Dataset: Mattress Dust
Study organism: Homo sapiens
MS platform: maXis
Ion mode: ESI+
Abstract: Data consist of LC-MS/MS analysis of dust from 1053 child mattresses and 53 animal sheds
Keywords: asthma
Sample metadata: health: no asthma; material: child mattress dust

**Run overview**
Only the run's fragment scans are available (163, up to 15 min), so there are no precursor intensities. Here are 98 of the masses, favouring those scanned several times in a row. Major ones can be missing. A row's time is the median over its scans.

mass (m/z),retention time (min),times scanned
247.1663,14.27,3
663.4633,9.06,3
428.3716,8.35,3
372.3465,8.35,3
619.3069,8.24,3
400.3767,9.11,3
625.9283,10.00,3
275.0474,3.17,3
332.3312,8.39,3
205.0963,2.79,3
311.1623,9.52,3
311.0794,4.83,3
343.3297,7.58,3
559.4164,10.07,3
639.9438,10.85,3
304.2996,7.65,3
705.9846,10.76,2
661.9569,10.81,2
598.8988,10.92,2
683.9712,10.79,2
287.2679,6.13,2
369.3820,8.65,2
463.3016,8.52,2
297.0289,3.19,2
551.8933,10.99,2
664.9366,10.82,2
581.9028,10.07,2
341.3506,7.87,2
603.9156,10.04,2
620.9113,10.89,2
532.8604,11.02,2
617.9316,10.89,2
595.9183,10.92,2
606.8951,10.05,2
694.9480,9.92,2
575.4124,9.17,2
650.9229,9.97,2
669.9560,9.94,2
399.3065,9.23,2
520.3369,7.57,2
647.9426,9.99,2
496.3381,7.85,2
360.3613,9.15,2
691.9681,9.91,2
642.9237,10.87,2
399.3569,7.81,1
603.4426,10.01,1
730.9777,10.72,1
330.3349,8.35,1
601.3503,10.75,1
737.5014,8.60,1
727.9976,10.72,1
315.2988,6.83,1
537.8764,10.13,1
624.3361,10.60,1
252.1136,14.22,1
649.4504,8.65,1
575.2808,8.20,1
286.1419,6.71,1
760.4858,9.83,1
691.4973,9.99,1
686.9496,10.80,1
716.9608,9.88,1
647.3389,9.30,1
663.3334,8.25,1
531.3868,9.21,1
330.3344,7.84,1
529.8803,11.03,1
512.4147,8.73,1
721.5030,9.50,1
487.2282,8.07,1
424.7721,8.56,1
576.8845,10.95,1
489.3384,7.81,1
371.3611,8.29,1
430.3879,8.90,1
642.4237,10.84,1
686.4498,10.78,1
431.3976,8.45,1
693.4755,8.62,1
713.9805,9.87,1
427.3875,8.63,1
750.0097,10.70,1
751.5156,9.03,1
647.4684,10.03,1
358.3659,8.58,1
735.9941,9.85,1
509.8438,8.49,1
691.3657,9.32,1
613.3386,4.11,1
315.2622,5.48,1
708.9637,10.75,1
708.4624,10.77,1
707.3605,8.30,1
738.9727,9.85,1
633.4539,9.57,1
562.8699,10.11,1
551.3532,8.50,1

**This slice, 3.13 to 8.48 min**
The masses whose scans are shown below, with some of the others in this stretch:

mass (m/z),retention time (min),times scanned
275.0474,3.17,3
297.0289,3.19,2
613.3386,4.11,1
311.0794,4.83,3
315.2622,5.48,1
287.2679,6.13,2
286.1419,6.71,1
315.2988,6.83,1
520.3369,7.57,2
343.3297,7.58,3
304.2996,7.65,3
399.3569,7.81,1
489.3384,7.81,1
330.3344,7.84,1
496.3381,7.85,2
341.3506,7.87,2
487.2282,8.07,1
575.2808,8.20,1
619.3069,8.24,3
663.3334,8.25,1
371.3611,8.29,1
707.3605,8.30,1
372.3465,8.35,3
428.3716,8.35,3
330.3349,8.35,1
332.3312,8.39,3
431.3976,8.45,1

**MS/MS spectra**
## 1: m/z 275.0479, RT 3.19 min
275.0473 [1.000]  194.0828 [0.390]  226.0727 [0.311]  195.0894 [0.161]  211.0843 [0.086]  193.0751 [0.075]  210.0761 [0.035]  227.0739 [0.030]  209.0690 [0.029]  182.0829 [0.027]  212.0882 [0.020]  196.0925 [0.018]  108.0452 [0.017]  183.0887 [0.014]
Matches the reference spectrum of Ensulizole. Formula C13H10N2O3S, ion [M+H]+, structure O=S(=O)(O)c1ccc2[nH]c(-c3ccccc3)nc2c1.
Peaks: 275.0473 = C13H11N2O3S+ precursor; 211.0843 = C13H11N2O+ (O2S lost); 195.0894 = C13H11N2+ (piece *c1ccc2[nH]c(-c3ccccc3)nc2c1); 193.0751 = C13H9N2+ (piece *c1ccc2[nH]c(-c3ccccc3)nc2c1); 108.0452 = C6H6NO+ (C7H5NO2S lost)

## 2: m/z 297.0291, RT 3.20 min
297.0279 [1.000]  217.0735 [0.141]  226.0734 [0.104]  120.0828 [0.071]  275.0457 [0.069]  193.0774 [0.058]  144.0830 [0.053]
Comes out with scan 1, and together they fit one molecule, C13H10N2O3S, as [M+H]+ there and [M+Na]+ here. [M+Na]+ of C13H10N2O3S, probably Ensulizole, O=S(=O)(O)c1ccc2nc(-c3ccccc3)[nH]c2c1. A better scan would help confirm this. (p = 0.81).
Peaks: 297.0279 = C13H10N2NaO3S+ precursor; 217.0735 = C13H10N2Na+ (SO3 lost); 193.0774 = C13H9N2+ (piece *c1ccc2nc(-c3ccccc3)[nH]c2c1)
Structure candidates for C13H10N2O3S [M+Na]+, most likely first: Ensulizole, O=S(=O)(O)c1ccc2nc(-c3ccccc3)[nH]c2c1 (0.81); something else (0.19)

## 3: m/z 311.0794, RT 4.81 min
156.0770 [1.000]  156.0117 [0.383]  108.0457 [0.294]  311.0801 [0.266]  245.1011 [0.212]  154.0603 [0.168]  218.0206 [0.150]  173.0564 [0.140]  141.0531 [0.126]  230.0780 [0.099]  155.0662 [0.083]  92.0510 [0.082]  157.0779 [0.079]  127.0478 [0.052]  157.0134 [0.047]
[M+H]+ of C12H14N4O4S, probably Sulfadimethoxine, COc1cc(NS(=O)(=O)c2ccc(N)cc2)nc(OC)n1. (p = 0.78).
Peaks: 311.0801 = C12H15N4O4S+ precursor; 245.1011 = C12H13N4O2+ (H2O2S lost); 173.0564 = C6H9N2O4+ (C6H6N2S lost); 156.0770 = C6H10N3O2+ (piece *Nc1cc(OC)nc(OC)n1); 156.0117 = C6H6NO2S+ (piece *S(=O)(=O)c1ccc(N)cc1); 154.0603 = C6H8N3O2+ (piece *Nc1cc(OC)nc(OC)n1); 108.0457 = C6H6NO+
Structure candidates for C12H14N4O4S [M+H]+, most likely first: Sulfadimethoxine, COc1cc(NS(=O)(=O)c2ccc(N)cc2)nc(OC)n1 (0.78); sulphamoprine, COc1cc(OC)nc(NS(=O)(=O)c2ccc(N)cc2)n1 (0.09); Sulfadoxine, COc1ncnc(NS(=O)(=O)c2ccc(N)cc2)c1OC (0.05); something else (0.08)

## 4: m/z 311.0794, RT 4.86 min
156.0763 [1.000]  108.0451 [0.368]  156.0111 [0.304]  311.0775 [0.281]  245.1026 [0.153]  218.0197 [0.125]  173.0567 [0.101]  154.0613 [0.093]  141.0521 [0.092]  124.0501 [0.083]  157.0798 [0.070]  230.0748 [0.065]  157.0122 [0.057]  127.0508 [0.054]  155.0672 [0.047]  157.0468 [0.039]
[M+H]+ of C12H14N4O4S, probably Sulfadimethoxine, COc1cc(NS(=O)(=O)c2ccc(N)cc2)nc(OC)n1. (p = 0.78). Likely class: Benzene and substituted derivatives.
Peaks: 311.0775 = C12H15N4O4S+ precursor; 245.1026 = C12H13N4O2+ (H2O2S lost); 173.0567 = C6H9N2O4+ (C6H6N2S lost); 156.0763 = C6H10N3O2+ (piece *Nc1cc(OC)nc(OC)n1); 156.0111 = C6H6NO2S+ (piece *S(=O)(=O)c1ccc(N)cc1); 154.0613 = C6H8N3O2+ (piece *Nc1cc(OC)nc(OC)n1); 127.0508 = C5H7N2O2+ (C7H8N2O2S lost); 124.0501 = C5H6N3O+ (C7H9NO3S lost); 108.0451 = C6H6NO+
Structure candidates for C12H14N4O4S [M+H]+, most likely first: Sulfadimethoxine, COc1cc(NS(=O)(=O)c2ccc(N)cc2)nc(OC)n1 (0.78); sulphamoprine, COc1cc(OC)nc(NS(=O)(=O)c2ccc(N)cc2)n1 (0.09); Sulfadoxine, COc1ncnc(NS(=O)(=O)c2ccc(N)cc2)c1OC (0.05); something else (0.08)

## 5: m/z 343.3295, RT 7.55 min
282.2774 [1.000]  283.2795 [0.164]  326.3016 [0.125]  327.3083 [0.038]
Likely formula C20H42N2O2 ([M+H]+, ion C20H43N2O2+). (p = 0.99).
Peaks: 326.3016 = C20H40NO2+ (NH3 lost); 282.2774 = C18H36NO+ (C2H7NO lost)

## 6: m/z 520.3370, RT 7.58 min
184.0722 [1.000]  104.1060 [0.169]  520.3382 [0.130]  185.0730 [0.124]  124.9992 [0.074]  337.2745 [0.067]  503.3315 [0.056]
Fragments are those of a lysophosphatidylcholine. Mass fits LPC 18:2, C26H50NO7P, as [M+H]+.
Peaks: 520.3382 = C26H51NO7P+ precursor; 337.2745 = C21H37O3+ (C5H14NO4P lost); 184.0722 = C5H15NO4P+; 124.9992 = C2H6O4P+; 104.1060 = C5H14NO+

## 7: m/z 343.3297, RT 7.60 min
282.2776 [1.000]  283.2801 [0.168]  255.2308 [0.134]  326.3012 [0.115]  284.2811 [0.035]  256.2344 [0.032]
Likely formula C20H42N2O2 ([M+H]+, ion C20H43N2O2+). (p = 0.99).
Peaks: 282.2776 = C18H36NO+ (C2H7NO lost); 255.2308 = C16H31O2+ (C4H12N2 lost)

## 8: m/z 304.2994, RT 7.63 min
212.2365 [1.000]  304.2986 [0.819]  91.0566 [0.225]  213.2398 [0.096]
[M]+ of C21H38N: Benzododecinium, CCCCCCCCCCCC[N+](C)(C)Cc1ccccc1, or an isomer much like it. (p = 0.97).
Peaks: 304.2986 = C21H38N+ precursor; 212.2365 = C14H30N+ (C7H8 lost)

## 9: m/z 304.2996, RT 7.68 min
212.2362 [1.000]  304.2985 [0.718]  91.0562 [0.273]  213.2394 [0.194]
[M]+ of C21H38N: Benzododecinium, CCCCCCCCCCCC[N+](C)(C)Cc1ccccc1, or an isomer much like it. (p = 0.97). Likely class: Benzene and substituted derivatives.
Peaks: 304.2985 = C21H38N+ precursor; 212.2362 = C14H30N+ (C7H8 lost)

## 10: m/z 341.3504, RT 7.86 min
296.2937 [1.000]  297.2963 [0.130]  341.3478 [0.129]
Ion formula C21H45N2O+; adduct and structure open. (p = 0.99).
Peaks: 296.2937 = C19H38NO+ (C2H7N lost)
Structure candidates for C21H44N2O [M+H]+, most likely first: N-[3-(dimethylamino)propyl]hexadecanamide, CCCCCCCCCCCCCCCC(=O)NCCCN(C)C (0.13); N-[2-(dimethylamino)ethyl]heptadecanamide, CCCCCCCCCCCCCCCCC(=O)NCCN(C)C (0.08); N-[2-(dimethylamino)ethyl]-N-methylhexadecanamide, CCCCCCCCCCCCCCCC(=O)N(C)CCN(C)C (0.04); something else (0.75)

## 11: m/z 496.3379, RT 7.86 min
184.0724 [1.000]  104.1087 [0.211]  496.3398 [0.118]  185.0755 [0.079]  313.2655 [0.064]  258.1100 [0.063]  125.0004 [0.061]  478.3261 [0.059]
Lipid LPC 16:0 (C24H50NO7P, [M+H]+), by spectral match.
Peaks: 496.3398 = C24H51NO7P+ precursor; 478.3261 = C24H49NO6P+ (H2O lost); 184.0724 = C5H15NO4P+; 125.0004 = C2H6O4P+; 104.1087 = C5H14NO+

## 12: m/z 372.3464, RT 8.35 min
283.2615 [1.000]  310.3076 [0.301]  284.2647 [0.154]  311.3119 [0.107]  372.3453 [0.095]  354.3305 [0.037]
Likely formula C22H45NO3 ([M+H]+, ion C22H46NO3+). (p = 0.82).
Peaks: 372.3453 = C22H46NO3+ precursor; 310.3076 = C20H40NO+ (C2H6O2 lost); 283.2615 = C18H35O2+ (C4H11NO lost)
Structure candidates for C22H46NO3 [M]+, most likely first: 2-hexadecanoyloxyethyl-(2-hydroxyethyl)-dimethylazanium, CCCCCCCCCCCCCCCC(=O)OCC[N+](C)(C)CCO (0.11); something else (0.89)

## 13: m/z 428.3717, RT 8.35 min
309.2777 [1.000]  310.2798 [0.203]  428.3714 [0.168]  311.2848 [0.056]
[M]+ of C25H50NO4; a weak lead is CCCCCCCCC=CCCCCCCCC(=O)OCC[N+](C)(CCO)CCO or something close to it. (p = 0.59).
Peaks: 428.3714 = C25H50NO4+ precursor; 309.2777 = C20H37O2+ (C5H13NO2 lost)

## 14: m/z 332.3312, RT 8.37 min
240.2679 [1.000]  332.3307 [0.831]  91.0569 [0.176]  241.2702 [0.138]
[M]+ of C23H42N; a weak lead is dodecyl-[(4-ethylphenyl)methyl]-dimethylazanium, CCCCCCCCCCCC[N+](C)(C)Cc1ccc(CC)cc1 or something close to it. A better scan would help confirm this. (p = 0.54).
Peaks: 332.3307 = C23H42N+ precursor; 240.2679 = C16H34N+ (C7H8 lost)

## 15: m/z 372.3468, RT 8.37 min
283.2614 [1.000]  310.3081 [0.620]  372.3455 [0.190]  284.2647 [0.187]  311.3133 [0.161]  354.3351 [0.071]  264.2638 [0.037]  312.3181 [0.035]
Likely formula C22H45NO3 ([M+H]+, ion C22H46NO3+). (p = 0.82).
Peaks: 372.3455 = C22H46NO3+ precursor; 354.3351 = C22H44NO2+ (H2O lost); 310.3081 = C20H40NO+ (C2H6O2 lost); 283.2614 = C18H35O2+ (C4H11NO lost)
Structure candidates for C22H46NO3 [M]+, most likely first: 2-hexadecanoyloxyethyl-(2-hydroxyethyl)-dimethylazanium, CCCCCCCCCCCCCCCC(=O)OCC[N+](C)(C)CCO (0.11); something else (0.89)

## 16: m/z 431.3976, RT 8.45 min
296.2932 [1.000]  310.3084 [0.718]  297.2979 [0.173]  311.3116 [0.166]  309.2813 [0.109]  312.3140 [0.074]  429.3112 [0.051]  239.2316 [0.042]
Best ion formula, uncertain: C25H52NO4+. The selected precursor is its M+1 isotope peak. (p = 0.73)

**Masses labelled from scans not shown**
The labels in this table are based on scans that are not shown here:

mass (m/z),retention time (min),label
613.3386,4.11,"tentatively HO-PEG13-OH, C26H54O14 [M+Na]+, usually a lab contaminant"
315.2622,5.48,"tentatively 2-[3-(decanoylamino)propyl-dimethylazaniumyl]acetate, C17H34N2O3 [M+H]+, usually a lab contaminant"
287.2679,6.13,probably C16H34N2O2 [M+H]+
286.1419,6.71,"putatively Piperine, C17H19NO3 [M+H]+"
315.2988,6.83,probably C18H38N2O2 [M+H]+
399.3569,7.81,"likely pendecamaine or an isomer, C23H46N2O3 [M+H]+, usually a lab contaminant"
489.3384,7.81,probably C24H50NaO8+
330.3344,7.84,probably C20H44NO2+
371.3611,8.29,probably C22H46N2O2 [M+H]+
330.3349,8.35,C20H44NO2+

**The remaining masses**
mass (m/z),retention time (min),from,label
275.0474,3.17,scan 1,"putatively Ensulizole, C13H10N2O3S [M+H]+, usually a lab contaminant"
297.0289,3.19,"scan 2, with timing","probably [M+Na]+ of the molecule that gives 275.0474 (putatively Ensulizole), usually a lab contaminant"
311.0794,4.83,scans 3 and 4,"likely Sulfadimethoxine, C12H14N4O4S [M+H]+, often an added standard"
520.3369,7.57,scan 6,"LPC 18:2, C26H50NO7P [M+H]+"
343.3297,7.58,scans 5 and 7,probably C20H42N2O2 [M+H]+
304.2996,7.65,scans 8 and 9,"Benzododecinium or an isomer, C21H38N [M]+, usually a lab contaminant"
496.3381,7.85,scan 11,"putatively LPC 16:0, C24H50NO7P [M+H]+"
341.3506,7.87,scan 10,C21H45N2O+
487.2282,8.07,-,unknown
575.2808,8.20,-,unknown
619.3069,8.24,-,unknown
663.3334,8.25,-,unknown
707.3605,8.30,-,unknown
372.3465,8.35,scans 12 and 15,probably C22H45NO3 [M+H]+
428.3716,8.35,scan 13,"tentatively CCCCCCCCC=CCCCCCCCC(=O)OCC[N+](C)(CCO)CCO or an isomer, C25H50NO4 [M]+, usually a lab contaminant"
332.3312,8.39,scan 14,"tentatively dodecyl-[(4-ethylphenyl)methyl]-dimethylazanium or an isomer, C23H42N [M]+, usually a lab contaminant"
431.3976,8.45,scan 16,perhaps an isotope peak of C25H52NO4+

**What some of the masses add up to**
- At 3.17 min, 2 masses probably come from one molecule, putatively Ensulizole (C13H10N2O3S), usually a lab contaminant: 275.0474 [M+H]+ and 297.0289 [M+Na]+.